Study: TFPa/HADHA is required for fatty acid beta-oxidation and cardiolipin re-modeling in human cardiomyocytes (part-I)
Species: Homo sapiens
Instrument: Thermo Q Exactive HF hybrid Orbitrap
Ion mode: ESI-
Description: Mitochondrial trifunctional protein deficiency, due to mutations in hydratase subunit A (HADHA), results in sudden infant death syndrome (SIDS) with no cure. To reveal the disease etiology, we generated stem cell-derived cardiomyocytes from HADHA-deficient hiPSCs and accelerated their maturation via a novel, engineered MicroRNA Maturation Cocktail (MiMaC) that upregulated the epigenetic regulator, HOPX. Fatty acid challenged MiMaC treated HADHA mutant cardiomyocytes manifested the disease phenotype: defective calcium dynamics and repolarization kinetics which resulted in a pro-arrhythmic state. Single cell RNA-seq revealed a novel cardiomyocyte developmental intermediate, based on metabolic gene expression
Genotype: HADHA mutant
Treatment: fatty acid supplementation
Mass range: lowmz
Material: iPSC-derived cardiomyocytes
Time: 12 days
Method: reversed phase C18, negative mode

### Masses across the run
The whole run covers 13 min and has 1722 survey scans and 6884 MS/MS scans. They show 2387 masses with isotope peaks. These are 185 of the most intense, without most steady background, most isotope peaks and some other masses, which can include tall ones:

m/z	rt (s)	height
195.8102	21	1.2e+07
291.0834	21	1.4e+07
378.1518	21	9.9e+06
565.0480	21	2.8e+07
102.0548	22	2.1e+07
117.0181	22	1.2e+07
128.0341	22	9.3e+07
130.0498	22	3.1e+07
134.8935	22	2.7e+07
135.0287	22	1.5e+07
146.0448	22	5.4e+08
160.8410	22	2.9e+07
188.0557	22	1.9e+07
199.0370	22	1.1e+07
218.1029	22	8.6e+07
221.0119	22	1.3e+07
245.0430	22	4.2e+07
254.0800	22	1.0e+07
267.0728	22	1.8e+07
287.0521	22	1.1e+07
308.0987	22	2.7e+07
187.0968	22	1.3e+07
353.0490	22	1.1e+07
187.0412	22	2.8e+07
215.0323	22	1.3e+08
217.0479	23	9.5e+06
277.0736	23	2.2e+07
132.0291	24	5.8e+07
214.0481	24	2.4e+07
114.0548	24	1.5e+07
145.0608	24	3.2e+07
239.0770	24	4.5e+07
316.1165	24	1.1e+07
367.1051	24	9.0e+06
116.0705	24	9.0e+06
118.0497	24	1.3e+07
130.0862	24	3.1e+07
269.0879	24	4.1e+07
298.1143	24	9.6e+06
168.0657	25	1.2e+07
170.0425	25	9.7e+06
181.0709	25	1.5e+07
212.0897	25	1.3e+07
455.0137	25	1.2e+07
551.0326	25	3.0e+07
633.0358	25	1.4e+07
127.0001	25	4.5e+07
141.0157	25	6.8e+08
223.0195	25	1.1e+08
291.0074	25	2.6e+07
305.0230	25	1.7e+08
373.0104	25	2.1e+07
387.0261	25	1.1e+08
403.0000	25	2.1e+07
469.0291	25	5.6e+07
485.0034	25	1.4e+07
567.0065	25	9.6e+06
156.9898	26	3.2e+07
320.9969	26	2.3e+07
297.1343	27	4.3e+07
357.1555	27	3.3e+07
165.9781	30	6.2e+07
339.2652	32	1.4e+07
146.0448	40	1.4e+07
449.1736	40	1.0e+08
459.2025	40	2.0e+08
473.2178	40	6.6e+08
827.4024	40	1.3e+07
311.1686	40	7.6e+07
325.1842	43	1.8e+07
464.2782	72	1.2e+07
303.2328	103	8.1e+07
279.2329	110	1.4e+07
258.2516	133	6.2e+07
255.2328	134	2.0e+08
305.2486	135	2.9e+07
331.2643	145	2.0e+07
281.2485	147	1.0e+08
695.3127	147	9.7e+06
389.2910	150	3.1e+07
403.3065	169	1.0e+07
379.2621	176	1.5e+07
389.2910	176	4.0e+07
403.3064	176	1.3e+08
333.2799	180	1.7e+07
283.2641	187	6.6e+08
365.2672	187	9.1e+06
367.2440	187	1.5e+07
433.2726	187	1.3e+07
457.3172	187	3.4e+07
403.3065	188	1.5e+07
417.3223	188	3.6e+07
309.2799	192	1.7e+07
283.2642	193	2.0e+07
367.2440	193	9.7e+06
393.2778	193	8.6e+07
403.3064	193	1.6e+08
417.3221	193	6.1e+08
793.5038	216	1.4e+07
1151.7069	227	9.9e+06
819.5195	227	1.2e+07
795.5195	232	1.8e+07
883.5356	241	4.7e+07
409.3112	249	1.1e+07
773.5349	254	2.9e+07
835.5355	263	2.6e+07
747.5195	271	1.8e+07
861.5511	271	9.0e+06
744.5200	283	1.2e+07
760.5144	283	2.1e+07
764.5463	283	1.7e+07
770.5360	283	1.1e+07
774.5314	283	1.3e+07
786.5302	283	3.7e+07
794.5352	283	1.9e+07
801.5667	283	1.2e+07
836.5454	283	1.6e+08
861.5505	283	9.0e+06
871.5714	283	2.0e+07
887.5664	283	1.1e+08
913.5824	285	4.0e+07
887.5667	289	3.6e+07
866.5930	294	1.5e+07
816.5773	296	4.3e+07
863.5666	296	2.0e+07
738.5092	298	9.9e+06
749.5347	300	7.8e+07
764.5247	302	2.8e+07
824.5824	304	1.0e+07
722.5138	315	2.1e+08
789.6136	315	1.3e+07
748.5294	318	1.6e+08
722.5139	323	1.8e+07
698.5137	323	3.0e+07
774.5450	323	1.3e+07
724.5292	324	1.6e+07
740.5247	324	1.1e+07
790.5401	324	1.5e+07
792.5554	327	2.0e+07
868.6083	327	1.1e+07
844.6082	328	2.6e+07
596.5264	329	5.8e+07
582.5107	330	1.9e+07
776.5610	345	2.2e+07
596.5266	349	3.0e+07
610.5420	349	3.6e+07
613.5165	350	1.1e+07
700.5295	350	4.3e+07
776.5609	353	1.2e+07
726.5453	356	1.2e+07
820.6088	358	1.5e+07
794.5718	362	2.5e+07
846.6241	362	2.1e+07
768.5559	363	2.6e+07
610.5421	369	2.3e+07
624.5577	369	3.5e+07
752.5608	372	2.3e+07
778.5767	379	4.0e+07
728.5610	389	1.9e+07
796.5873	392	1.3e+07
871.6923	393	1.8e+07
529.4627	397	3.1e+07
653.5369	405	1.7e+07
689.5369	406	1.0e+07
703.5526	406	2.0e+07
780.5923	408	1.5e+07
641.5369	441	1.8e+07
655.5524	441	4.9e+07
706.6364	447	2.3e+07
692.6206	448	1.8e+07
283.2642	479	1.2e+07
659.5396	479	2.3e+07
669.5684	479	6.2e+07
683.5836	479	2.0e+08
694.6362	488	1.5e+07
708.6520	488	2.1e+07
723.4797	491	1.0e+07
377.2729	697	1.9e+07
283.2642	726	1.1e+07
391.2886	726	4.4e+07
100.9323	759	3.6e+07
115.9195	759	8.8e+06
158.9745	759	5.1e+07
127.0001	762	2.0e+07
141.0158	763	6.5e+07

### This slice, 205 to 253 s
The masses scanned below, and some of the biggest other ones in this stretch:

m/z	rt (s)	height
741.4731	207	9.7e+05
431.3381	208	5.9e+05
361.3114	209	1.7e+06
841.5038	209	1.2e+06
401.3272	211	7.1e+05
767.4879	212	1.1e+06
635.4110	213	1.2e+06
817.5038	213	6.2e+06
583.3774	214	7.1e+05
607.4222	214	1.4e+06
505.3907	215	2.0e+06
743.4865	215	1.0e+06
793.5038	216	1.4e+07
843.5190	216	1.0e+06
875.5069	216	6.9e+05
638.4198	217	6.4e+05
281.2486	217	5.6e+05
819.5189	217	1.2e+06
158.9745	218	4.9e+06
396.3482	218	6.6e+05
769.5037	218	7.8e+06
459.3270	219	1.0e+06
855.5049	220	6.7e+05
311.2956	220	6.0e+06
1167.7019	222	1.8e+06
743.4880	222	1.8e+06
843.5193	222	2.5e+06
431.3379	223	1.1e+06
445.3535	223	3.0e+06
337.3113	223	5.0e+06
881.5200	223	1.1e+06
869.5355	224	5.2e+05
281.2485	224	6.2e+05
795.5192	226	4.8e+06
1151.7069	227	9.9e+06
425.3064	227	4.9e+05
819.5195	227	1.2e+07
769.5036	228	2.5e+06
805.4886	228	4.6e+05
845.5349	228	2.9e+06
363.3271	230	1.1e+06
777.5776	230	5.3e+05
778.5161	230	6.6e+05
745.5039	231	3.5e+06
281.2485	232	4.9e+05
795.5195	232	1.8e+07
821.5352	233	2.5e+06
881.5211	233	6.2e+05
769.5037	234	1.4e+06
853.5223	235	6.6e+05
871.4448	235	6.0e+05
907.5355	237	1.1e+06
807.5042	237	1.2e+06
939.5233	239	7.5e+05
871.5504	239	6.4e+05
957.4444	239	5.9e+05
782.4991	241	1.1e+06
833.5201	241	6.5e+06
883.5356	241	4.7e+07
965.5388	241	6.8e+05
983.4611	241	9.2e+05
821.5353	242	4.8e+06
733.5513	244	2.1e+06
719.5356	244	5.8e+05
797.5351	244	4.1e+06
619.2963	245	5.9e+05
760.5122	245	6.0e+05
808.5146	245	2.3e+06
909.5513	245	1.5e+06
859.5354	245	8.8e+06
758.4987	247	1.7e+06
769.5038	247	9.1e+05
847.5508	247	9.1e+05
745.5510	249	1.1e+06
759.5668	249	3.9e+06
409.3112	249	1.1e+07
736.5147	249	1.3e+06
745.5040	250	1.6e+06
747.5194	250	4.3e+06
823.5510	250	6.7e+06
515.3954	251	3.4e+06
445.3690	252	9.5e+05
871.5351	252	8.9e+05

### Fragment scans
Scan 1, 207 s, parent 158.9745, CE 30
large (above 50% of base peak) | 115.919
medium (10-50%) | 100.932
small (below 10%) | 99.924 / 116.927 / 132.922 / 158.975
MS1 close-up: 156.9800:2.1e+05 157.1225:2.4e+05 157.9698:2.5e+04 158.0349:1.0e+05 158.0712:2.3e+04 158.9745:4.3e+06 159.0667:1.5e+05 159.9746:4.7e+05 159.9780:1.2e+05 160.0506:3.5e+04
Likely inorganic or metal-containing ion. Estimated probability 0.80.

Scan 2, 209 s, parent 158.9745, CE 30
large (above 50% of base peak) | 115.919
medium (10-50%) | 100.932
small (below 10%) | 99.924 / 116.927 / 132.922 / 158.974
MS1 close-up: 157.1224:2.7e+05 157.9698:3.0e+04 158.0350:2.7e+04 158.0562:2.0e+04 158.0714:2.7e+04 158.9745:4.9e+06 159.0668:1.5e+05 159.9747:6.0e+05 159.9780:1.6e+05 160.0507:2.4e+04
Likely inorganic or metal-containing ion. Estimated probability 0.80.

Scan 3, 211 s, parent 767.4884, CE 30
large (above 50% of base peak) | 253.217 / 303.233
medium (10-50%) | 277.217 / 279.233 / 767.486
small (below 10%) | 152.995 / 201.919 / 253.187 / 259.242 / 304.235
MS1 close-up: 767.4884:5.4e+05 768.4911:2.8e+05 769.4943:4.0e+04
The fragments point to phosphatidylglycerol (or its isomer BMP): PG 16:1_20:4, C42H73O10P, [M-H]-.
Fragment ions: 767.486 = C42H72O10P- precursor; 303.233 = C20H31O2-; 279.233 = C18H31O2-; 277.217 = C18H29O2-; 259.242 = C19H31-; 253.217 = C16H29O2-; 152.995 = C3H6O5P-

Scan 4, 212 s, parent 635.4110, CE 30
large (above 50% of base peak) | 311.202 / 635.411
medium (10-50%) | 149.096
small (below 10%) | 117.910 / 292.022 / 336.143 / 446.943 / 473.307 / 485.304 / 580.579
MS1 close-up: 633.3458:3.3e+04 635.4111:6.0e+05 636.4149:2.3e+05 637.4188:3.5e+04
Tentatively CC(C)(C)c1ccc(O)c(Cc2cc(C(C)(C)C)cc(Cc3cc(C(C)(C)C)cc(Cc4cc(C(C)(C)C)ccc4O)c3O)c2O)c1 or a related isomer (C43H56O4, [M-H]-). Estimated probability 0.51. Class: Benzene and substituted derivatives.
Fragment ions: 635.411 = C43H55O4- precursor; 473.307 = C32H41O3-; 311.202 = C21H27O2-
Possible structures for C43H56O4 [M-H]- (probability): CC(C)(C)c1ccc(O)c(Cc2cc(C(C)(C)C)cc(Cc3cc(C(C)(C)C)cc(Cc4cc(C(C)(C)C)ccc4O)c3O)c2O)c1: 0.41; CC(C)(C)c1cc(Cc2ccc(O)c(C(C)(C)C)c2)c(O)c(Cc2cc(C(C)(C)C)cc(Cc3ccc(O)c(C(C)(C)C)c3)c2O)c1: 0.08; CC(C)(C)c1cc(Cc2cc(Cc3cc(Cc4ccc(O)c(C(C)(C)C)c4)cc(C(C)(C)C)c3O)c(O)c(C(C)(C)C)c2)ccc1O: 0.04; other: 0.47

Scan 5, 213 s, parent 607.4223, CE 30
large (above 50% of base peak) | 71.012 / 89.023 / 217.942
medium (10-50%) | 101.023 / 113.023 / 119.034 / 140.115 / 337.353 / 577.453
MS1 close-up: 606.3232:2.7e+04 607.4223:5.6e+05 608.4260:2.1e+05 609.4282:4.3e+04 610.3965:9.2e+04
Tentative composition C35H59O8-. A better scan would help confirm this.

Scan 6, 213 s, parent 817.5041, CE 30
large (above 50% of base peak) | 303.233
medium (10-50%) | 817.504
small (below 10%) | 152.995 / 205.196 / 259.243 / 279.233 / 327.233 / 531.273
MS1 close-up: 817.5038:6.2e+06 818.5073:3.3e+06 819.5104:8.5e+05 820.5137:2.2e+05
PG 20:4_20:4, C46H75O10P, [M-H]-; phosphatidylglycerol (or its isomer BMP) by its class-specific fragments. Double-bond positions are not determined.
Fragment ions: 817.504 = C46H74O10P- precursor; 303.233 = C20H31O2-; 279.233 = C18H31O2-; 259.243 = C19H31-

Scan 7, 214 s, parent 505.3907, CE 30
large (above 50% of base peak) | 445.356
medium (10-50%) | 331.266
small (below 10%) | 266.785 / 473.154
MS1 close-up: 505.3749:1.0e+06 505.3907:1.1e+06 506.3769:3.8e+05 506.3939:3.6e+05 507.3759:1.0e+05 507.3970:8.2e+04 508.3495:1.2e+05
Tentative composition C31H53O5-. Much of the strong signal is not assigned to this ion.

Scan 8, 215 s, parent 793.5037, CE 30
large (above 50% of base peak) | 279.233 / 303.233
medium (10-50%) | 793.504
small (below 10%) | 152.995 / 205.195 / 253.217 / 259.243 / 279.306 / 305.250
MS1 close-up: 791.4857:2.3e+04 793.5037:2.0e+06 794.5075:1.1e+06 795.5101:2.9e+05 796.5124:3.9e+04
Fragments are those of a phosphatidylglycerol (or its isomer BMP). Mass fits PG 18:2_20:4, C44H75O10P, as [M-H]-.
Fragment ions: 793.504 = C44H74O10P- precursor; 303.233 = C20H31O2-; 279.233 = C18H31O2-; 259.243 = C19H31-; 152.995 = C3H6O5P-

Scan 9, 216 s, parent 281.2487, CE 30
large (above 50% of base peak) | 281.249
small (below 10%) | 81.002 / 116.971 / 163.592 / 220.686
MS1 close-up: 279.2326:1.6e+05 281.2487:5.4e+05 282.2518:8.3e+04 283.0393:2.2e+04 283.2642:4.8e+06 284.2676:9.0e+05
Likely inorganic or metal-containing ion. A better scan would help confirm this. Estimated probability 0.78.

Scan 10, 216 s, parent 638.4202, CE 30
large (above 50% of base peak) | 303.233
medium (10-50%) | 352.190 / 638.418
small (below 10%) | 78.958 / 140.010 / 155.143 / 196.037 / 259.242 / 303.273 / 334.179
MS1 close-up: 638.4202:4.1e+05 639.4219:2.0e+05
A weak lead: PE O-30:5, C35H62NO7P, [M-H]-. Estimated probability 0.57.
Fragment ions: 638.418 = C35H61NO7P- precursor; 352.190 = C15H31NO6P-; 303.233 = C20H31O2-; 259.242 = C19H31-

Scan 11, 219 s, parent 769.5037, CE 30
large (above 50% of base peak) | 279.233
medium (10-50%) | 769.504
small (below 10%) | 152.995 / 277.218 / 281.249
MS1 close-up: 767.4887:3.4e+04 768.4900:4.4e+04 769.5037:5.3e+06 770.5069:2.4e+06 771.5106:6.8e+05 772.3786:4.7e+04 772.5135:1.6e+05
Ion C42H74O10P-, likely [M-H]- of C42H75O10P; structure open. Estimated probability 1.00. Class: Glycerophospholipids.
Fragment ions: 769.504 = C42H74O10P- precursor; 279.233 = C18H31O2-

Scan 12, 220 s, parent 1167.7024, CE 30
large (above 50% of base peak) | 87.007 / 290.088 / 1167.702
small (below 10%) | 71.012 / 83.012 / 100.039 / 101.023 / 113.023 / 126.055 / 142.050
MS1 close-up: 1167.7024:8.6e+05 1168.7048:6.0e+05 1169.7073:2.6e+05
Tentative composition C57H103N2O22-. Estimated probability 0.70.
Fragment ions: 1167.702 = C57H103N2O22- precursor; 290.088 = C11H16NO8-

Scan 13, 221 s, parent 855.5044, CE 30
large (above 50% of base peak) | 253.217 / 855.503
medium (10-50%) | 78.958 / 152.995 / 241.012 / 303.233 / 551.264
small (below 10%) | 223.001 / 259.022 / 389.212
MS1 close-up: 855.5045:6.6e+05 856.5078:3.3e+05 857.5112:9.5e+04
Level 3: PI 16:1_20:4 | C45H77O13P | [M-H]-.
Fragment ions: 855.503 = C45H76O13P- precursor; 389.212 = C26H29O3-; 303.233 = C20H31O2-; 259.022 = C6H12O9P-; 253.217 = C16H29O2-; 241.012 = C6H10O8P-; 223.001 = C6H8O7P-; 152.995 = C3H6O5P-

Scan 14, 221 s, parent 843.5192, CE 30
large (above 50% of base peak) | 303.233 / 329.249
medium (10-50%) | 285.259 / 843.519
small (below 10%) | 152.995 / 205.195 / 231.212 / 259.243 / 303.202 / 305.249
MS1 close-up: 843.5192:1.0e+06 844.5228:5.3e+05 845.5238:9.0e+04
Fragments are those of a phosphatidylglycerol (or its isomer BMP). Mass fits PG 20:4_22:5, C48H77O10P, as [M-H]-.
Fragment ions: 843.519 = C48H76O10P- precursor; 329.249 = C22H33O2-; 303.233 = C20H31O2-; 285.259 = C21H33-; 259.243 = C19H31-; 231.212 = C17H27-

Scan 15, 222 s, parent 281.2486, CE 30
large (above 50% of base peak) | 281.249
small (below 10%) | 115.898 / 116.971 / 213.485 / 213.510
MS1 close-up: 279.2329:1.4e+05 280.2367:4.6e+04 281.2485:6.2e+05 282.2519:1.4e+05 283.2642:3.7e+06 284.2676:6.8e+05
Likely inorganic or metal-containing ion. A better scan would help confirm this. Estimated probability 0.78.

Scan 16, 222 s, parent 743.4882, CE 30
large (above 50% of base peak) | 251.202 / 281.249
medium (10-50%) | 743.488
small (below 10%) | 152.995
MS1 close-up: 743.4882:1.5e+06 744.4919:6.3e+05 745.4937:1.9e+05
Tentative composition C40H72O10P-.
Fragment ions: 743.488 = C40H72O10P- precursor; 281.249 = C18H33O2-; 251.202 = C16H27O2-

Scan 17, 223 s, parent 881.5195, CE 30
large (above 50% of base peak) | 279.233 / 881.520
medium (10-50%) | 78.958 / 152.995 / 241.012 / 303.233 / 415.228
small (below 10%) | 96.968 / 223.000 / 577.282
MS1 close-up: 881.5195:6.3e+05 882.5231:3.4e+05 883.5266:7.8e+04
PI 18:2_20:4, C47H79O13P, [M-H]-; phosphatidylinositol by its class-specific fragments.
Fragment ions: 881.520 = C47H78O13P- precursor; 415.228 = C28H31O3-; 303.233 = C20H31O2-; 279.233 = C18H31O2-; 241.012 = C6H10O8P-; 152.995 = C3H6O5P-

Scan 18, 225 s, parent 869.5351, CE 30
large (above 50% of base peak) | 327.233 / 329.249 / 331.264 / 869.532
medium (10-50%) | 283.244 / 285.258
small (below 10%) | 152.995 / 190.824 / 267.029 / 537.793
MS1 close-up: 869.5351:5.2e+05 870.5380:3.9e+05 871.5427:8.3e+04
Fragments are those of a phosphatidylglycerol (or its isomer BMP). Mass fits PG 44:10, C50H79O10P, as [M-H]-.
Fragment ions: 869.532 = C50H78O10P- precursor; 331.264 = C22H35O2-; 329.249 = C22H33O2-; 327.233 = C22H31O2-; 285.258 = C21H33-; 283.244 = C21H31-; 152.995 = C3H6O5P-

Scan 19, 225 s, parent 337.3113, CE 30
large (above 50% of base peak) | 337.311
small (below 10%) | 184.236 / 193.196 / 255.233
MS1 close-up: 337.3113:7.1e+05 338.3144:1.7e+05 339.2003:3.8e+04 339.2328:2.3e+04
Ion C22H41O2-, likely [M-H]- of C22H42O2; structure open. Estimated probability 0.74.
Fragment ions: 337.311 = C22H41O2- precursor; 255.233 = C16H31O2-; 193.196 = C14H25-

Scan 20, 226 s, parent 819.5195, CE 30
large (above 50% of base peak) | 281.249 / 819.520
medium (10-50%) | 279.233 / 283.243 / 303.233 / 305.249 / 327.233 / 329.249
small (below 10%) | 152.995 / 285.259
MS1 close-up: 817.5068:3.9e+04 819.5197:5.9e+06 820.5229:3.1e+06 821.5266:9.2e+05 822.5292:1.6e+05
Fragments are those of a phosphatidylglycerol (or its isomer BMP). Mass fits PG 40:7, C46H77O10P, as [M-H]-.
Fragment ions: 819.520 = C46H76O10P- precursor; 329.249 = C22H33O2-; 327.233 = C22H31O2-; 305.249 = C20H33O2-; 303.233 = C20H31O2-; 285.259 = C21H33-; 283.243 = C21H31-; 281.249 = C18H33O2-; 279.233 = C18H31O2-; 152.995 = C3H6O5P-

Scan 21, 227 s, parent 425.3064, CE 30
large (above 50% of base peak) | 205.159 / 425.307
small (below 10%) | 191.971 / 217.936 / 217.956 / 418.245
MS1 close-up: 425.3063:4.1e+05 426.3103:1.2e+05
Tentative composition C28H41O3-. Estimated probability 0.90.
Fragment ions: 425.307 = C28H41O3- precursor; 205.159 = C14H21O-

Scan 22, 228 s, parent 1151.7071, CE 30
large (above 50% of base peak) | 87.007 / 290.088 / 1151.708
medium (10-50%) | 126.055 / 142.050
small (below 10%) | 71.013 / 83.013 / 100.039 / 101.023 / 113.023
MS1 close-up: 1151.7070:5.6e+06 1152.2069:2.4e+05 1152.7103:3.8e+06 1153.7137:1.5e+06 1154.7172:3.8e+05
Tentative composition C57H103N2O21-. This spectrum alone may not be enough to confirm it. Estimated probability 0.73.
Fragment ions: 1151.708 = C57H103N2O21- precursor; 290.088 = C11H16NO8-; 142.050 = C6H8NO3-
Possible structures for C57H104N2O21 [M-H]- (probability): GM3 d18:1/16:0, CCCCCCCCCCCCCC=CC(O)C(COC1OC(CO)C(OC2OC(CO)C(O)C(OC3(C(=O)O)CC(O)C(NC(C)=O)C(C(O)C(O)CO)O3)C2O)C(O)C1O)NC(=O)CCCCCCCCCCCCCCC: 0.23; GM3 d20:1/14:0, CCCCCCCCCCCCCCCC=CC(O)C(COC1OC(CO)C(OC2OC(CO)C(O)C(OC3(C(=O)O)CC(O)C(NC(C)=O)C(C(O)C(O)CO)O3)C2O)C(O)C1O)NC(=O)CCCCCCCCCCCCC: 0.06; other: 0.71

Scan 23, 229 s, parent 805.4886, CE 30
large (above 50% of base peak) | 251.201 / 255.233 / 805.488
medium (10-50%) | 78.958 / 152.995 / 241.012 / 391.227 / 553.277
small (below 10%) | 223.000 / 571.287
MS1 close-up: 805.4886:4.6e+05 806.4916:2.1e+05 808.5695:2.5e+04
[M-H]- of PI 16:0_16:2, C41H75O13P (rule-based lipid annotation).
Fragment ions: 805.488 = C41H74O13P- precursor; 571.287 = C25H48O12P-; 553.277 = C25H46O11P-; 391.227 = C26H31O3-; 255.233 = C16H31O2-; 251.201 = C16H27O2-; 241.012 = C6H10O8P-; 223.000 = C6H8O7P-

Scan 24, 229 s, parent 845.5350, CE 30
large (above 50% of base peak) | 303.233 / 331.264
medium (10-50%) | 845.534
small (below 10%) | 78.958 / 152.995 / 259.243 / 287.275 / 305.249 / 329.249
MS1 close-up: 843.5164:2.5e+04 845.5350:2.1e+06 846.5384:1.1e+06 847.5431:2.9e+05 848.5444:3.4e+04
Lipid: PG 20:4_22:4 (C48H79O10P, [M-H]-).
Fragment ions: 845.534 = C48H78O10P- precursor; 331.264 = C22H35O2-; 303.233 = C20H31O2-; 259.243 = C19H31-; 152.995 = C3H6O5P-

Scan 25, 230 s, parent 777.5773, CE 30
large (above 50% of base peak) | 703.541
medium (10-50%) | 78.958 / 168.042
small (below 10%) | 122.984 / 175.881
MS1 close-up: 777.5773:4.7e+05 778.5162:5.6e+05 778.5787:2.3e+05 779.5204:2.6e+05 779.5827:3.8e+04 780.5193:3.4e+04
Ion C41H82N2O9P-, likely [M+CH3COO]- of C39H79N2O7P; structure open. Estimated probability 0.95. Class: Sphingolipids.
Fragment ions: 703.541 = C38H76N2O7P-; 168.042 = C4H11NO4P-

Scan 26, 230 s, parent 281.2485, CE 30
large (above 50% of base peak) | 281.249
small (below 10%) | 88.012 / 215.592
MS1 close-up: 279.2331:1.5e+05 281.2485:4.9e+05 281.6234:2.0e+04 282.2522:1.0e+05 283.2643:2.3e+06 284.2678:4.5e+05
The ion is C18H33O2-. Possibly formed in the source.

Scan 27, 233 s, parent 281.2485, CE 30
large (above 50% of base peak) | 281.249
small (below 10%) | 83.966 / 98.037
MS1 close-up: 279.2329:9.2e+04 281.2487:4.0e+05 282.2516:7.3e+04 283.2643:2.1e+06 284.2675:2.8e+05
The ion is C18H33O2-. Possibly formed in the source.

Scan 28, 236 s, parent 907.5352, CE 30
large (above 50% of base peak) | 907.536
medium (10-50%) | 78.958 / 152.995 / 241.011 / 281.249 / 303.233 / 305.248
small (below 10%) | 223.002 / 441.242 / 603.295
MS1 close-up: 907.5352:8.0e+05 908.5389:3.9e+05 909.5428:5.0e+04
Lipid: PI 20:3_20:4 (C49H81O13P, [M-H]-).
Fragment ions: 907.536 = C49H80O13P- precursor; 603.295 = C29H48O11P-; 305.248 = C20H33O2-; 303.233 = C20H31O2-; 281.249 = C18H33O2-; 241.011 = C6H10O8P-; 223.002 = C6H8O7P-

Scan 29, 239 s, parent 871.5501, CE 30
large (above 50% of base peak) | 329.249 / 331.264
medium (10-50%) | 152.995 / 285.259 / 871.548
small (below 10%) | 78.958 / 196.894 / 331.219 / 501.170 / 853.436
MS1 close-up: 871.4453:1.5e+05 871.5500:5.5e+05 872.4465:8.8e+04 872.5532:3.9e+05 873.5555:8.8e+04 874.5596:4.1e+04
[M-H]- of PG 22:4_22:5, C50H81O10P (rule-based lipid annotation).
Fragment ions: 871.548 = C50H80O10P- precursor; 331.264 = C22H35O2-; 329.249 = C22H33O2-; 285.259 = C21H33-; 152.995 = C3H6O5P-

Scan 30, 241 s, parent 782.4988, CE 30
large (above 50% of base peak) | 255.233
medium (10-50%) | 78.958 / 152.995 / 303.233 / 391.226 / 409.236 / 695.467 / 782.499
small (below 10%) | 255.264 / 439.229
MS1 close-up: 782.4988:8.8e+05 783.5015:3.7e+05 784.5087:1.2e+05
[M-H]- of PS 16:0_20:4, C42H74NO10P (rule-based lipid annotation).
Fragment ions: 782.499 = C42H73NO10P- precursor; 695.467 = C39H68O8P-; 409.236 = C19H38O7P-; 391.226 = C19H36O6P-; 303.233 = C20H31O2-; 255.233 = C16H31O2-; 152.995 = C3H6O5P-

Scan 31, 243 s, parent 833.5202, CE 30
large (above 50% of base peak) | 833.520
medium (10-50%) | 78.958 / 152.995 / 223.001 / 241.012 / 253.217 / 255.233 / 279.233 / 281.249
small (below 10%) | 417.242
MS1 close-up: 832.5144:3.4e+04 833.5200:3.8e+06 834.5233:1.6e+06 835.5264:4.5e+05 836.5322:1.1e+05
Lipid: PI 34:2 (C43H79O13P, [M-H]-).
Fragment ions: 833.520 = C43H78O13P- precursor; 417.242 = C21H38O6P-; 281.249 = C18H33O2-; 279.233 = C18H31O2-; 255.233 = C16H31O2-; 253.217 = C16H29O2-; 241.012 = C6H10O8P-; 223.001 = C6H8O7P-; 152.995 = C3H6O5P-

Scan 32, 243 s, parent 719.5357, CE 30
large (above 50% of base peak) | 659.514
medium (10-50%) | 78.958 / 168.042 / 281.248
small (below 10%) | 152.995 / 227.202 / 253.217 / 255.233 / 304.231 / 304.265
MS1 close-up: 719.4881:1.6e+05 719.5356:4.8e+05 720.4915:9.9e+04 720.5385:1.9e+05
[M+HCOO]- of SM 32:1;O2, C37H75N2O6P (rule-based lipid annotation). Only the total of carbons and double bonds is known.
Fragment ions: 659.514 = C36H72N2O6P-; 281.248 = C18H33O2-; 255.233 = C16H31O2-; 253.217 = C16H29O2-; 227.202 = C14H27O2-; 168.042 = C4H11NO4P-

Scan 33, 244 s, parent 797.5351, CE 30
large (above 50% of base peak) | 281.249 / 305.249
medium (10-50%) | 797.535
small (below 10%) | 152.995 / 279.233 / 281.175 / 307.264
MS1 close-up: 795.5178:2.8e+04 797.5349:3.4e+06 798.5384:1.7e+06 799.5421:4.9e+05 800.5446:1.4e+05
[M-H]- of PG 18:1_20:3, C44H79O10P (rule-based lipid annotation).
Fragment ions: 797.535 = C44H78O10P- precursor; 307.264 = C20H35O2-; 305.249 = C20H33O2-; 281.249 = C18H33O2-; 279.233 = C18H31O2-; 152.995 = C3H6O5P-

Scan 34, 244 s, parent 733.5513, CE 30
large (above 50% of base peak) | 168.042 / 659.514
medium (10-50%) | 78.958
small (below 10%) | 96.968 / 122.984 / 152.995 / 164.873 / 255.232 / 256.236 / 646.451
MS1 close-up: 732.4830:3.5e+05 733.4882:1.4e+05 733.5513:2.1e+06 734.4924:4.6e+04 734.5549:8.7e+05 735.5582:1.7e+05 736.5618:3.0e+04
Appears at about the same time as scan 32, and the two masses fit one molecule, C37H75N2O6P, as [M+HCOO]- there and [M+CH3COO]- here. Lipid SM 32:1;O2 (C37H75N2O6P, [M+CH3COO]-); chains and positions are not fixed. Estimated probability 0.97.
Fragment ions: 659.514 = C36H72N2O6P-; 168.042 = C4H11NO4P-

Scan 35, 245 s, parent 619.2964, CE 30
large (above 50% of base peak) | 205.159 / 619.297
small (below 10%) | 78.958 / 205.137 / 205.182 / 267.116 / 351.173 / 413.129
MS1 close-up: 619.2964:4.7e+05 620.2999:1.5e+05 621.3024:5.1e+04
Tentative formulas, best first: C33H49O7P2- 0.80. The first would be C33H50O7P2 as [M-H]-. Under C33H49O7P2-: fragments: 413.129 C19H27O6P2-, 351.173 C19H28O4P-, 267.116 C14H20O3P-, 205.159 C14H21O-.

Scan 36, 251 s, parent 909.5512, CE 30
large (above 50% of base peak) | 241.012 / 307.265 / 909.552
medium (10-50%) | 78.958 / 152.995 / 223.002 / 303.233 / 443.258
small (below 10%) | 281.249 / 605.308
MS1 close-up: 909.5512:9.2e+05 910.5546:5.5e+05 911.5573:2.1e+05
Level 3: PI 20:2_20:4 | C49H83O13P | [M-H]-.
Fragment ions: 909.552 = C49H82O13P- precursor; 605.308 = C29H50O11P-; 443.258 = C23H40O6P-; 307.265 = C20H35O2-; 303.233 = C20H31O2-; 281.249 = C18H33O2-; 241.012 = C6H10O8P-; 223.002 = C6H8O7P-

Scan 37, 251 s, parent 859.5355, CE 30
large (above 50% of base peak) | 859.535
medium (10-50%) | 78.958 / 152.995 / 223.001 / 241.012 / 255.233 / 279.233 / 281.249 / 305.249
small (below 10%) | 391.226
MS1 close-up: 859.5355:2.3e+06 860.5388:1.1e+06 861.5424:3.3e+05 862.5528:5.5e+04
phosphatidylinositol; PI 16:0_20:3; C45H81O13P; [M-H]-.
Fragment ions: 859.535 = C45H80O13P- precursor; 391.226 = C19H36O6P-; 305.249 = C20H33O2-; 281.249 = C18H33O2-; 279.233 = C18H31O2-; 255.233 = C16H31O2-; 241.012 = C6H10O8P-; 223.001 = C6H8O7P-; 152.995 = C3H6O5P-

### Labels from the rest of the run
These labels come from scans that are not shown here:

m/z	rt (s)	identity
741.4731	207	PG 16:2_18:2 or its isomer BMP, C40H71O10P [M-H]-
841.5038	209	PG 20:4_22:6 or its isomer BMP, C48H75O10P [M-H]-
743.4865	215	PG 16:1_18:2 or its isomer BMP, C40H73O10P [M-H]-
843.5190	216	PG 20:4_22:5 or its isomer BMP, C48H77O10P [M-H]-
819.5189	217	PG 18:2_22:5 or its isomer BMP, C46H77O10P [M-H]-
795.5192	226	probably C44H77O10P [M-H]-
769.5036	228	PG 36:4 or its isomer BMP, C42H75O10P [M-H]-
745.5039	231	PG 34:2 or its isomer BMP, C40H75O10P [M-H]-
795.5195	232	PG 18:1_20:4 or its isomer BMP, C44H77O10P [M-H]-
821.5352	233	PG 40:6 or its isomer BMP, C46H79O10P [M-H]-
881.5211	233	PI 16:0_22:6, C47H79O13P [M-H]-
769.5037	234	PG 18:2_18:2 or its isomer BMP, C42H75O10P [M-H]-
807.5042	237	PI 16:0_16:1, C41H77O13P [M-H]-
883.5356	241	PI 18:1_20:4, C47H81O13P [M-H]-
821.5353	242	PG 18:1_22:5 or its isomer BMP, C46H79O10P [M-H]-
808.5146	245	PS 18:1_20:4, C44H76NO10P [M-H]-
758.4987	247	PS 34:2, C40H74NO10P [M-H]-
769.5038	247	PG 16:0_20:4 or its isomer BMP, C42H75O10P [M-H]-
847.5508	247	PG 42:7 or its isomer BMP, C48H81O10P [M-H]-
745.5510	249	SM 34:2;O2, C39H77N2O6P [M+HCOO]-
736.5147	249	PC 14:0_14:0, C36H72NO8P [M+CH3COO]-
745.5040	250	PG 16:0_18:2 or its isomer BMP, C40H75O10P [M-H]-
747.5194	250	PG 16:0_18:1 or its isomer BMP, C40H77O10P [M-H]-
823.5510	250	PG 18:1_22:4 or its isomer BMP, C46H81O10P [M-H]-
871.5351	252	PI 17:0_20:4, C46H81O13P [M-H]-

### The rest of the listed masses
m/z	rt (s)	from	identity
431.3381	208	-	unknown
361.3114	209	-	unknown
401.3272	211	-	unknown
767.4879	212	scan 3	PG 16:1_20:4 or its isomer BMP, C42H73O10P [M-H]-
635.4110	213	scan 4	tentatively CC(C)(C)c1ccc(O)c(Cc2cc(C(C)(C)C)cc(Cc3cc(C(C)(C)C)cc(Cc4cc(C(C)(C)C)ccc4O)c3O)c2O)c1 or an isomer, C43H56O4 [M-H]-, usually a lab contaminant
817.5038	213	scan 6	PG 20:4_20:4 or its isomer BMP, C46H75O10P [M-H]-
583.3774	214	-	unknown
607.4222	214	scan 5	tentatively C35H59O8-
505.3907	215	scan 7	tentatively C31H53O5- (the spectrum may be mixed)
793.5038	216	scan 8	PG 18:2_20:4 or its isomer BMP, C44H75O10P [M-H]-
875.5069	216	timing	probably [M-H+CH3COONa]- of the molecule that gives 793.5038 (PG 18:2_20:4 or its isomer BMP)
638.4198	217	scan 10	tentatively PE O-30:5, C35H62NO7P [M-H]-
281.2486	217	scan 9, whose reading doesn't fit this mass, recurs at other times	unknown (perhaps background, or a peak's tail)
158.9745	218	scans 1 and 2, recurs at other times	probably an inorganic or metal-containing ion (perhaps background, or a peak's tail)
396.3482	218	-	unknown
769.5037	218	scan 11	probably C42H75O10P [M-H]-
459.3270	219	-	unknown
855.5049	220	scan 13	PI 16:1_20:4, C45H77O13P [M-H]-
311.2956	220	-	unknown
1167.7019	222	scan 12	tentatively C57H103N2O22-
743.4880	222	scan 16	tentatively C40H72O10P-
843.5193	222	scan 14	PG 20:4_22:5 or its isomer BMP, C48H77O10P [M-H]-
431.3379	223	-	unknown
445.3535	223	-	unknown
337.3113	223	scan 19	probably C22H42O2 [M-H]-
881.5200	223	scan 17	PI 18:2_20:4, C47H79O13P [M-H]-
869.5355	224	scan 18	PG 44:10 or its isomer BMP, C50H79O10P [M-H]-
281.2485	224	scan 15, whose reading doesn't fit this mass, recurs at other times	unknown (perhaps background, or a peak's tail)
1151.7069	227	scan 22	tentatively C57H103N2O21-
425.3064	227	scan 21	tentatively C28H41O3-
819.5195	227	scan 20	PG 40:7 or its isomer BMP, C46H77O10P [M-H]-
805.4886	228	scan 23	PI 16:0_16:2, C41H75O13P [M-H]-
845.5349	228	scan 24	PG 20:4_22:4 or its isomer BMP, C48H79O10P [M-H]-
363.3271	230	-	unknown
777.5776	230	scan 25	probably C39H79N2O7P [M+CH3COO]-
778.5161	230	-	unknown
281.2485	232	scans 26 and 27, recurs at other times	probably C18H33O2- (perhaps background, or a peak's tail)
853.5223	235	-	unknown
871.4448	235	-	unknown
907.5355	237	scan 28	PI 20:3_20:4, C49H81O13P [M-H]-
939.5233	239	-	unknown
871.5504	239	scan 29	PG 22:4_22:5 or its isomer BMP, C50H81O10P [M-H]-
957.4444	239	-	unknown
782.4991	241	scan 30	PS 16:0_20:4, C42H74NO10P [M-H]-
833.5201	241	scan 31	PI 34:2, C43H79O13P [M-H]-
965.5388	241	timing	probably [M-H+CH3COONa]- of the molecule that gives 883.5356 (PI 18:1_20:4)
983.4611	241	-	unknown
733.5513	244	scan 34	SM 32:1;O2, C37H75N2O6P [M+CH3COO]-
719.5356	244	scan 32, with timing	probably [M+HCOO]- of the molecule that gives 733.5513 (SM 32:1;O2)
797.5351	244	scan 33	PG 18:1_20:3 or its isomer BMP, C44H79O10P [M-H]-
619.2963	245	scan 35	unknown
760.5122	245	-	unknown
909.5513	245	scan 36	PI 20:2_20:4, C49H83O13P [M-H]-
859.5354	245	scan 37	PI 16:0_20:3, C45H81O13P [M-H]-
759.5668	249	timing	probably [M+CH3COO]- of the molecule that gives 745.5510 (SM 34:2;O2)
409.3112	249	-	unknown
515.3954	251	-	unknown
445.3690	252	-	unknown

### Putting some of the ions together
- At 216 s, 2 masses probably come from one molecule, PG 18:2_20:4 or its isomer BMP (C44H75O10P): 793.5038 [M-H]- and 875.5069 [M-H+CH3COONa]-.
- At 241 s, 2 masses probably come from one molecule, PI 18:1_20:4 (C47H81O13P): 883.5356 [M-H]- and 965.5388 [M-H+CH3COONa]-.
- At 244 s, 2 masses probably come from one molecule, SM 32:1;O2 (C37H75N2O6P): 733.5513 [M+CH3COO]- and 719.5356 [M+HCOO]-.
- At 249 s, 2 masses probably come from one molecule, SM 34:2;O2 (C39H77N2O6P): 745.5510 [M+HCOO]- and 759.5668 [M+CH3COO]-.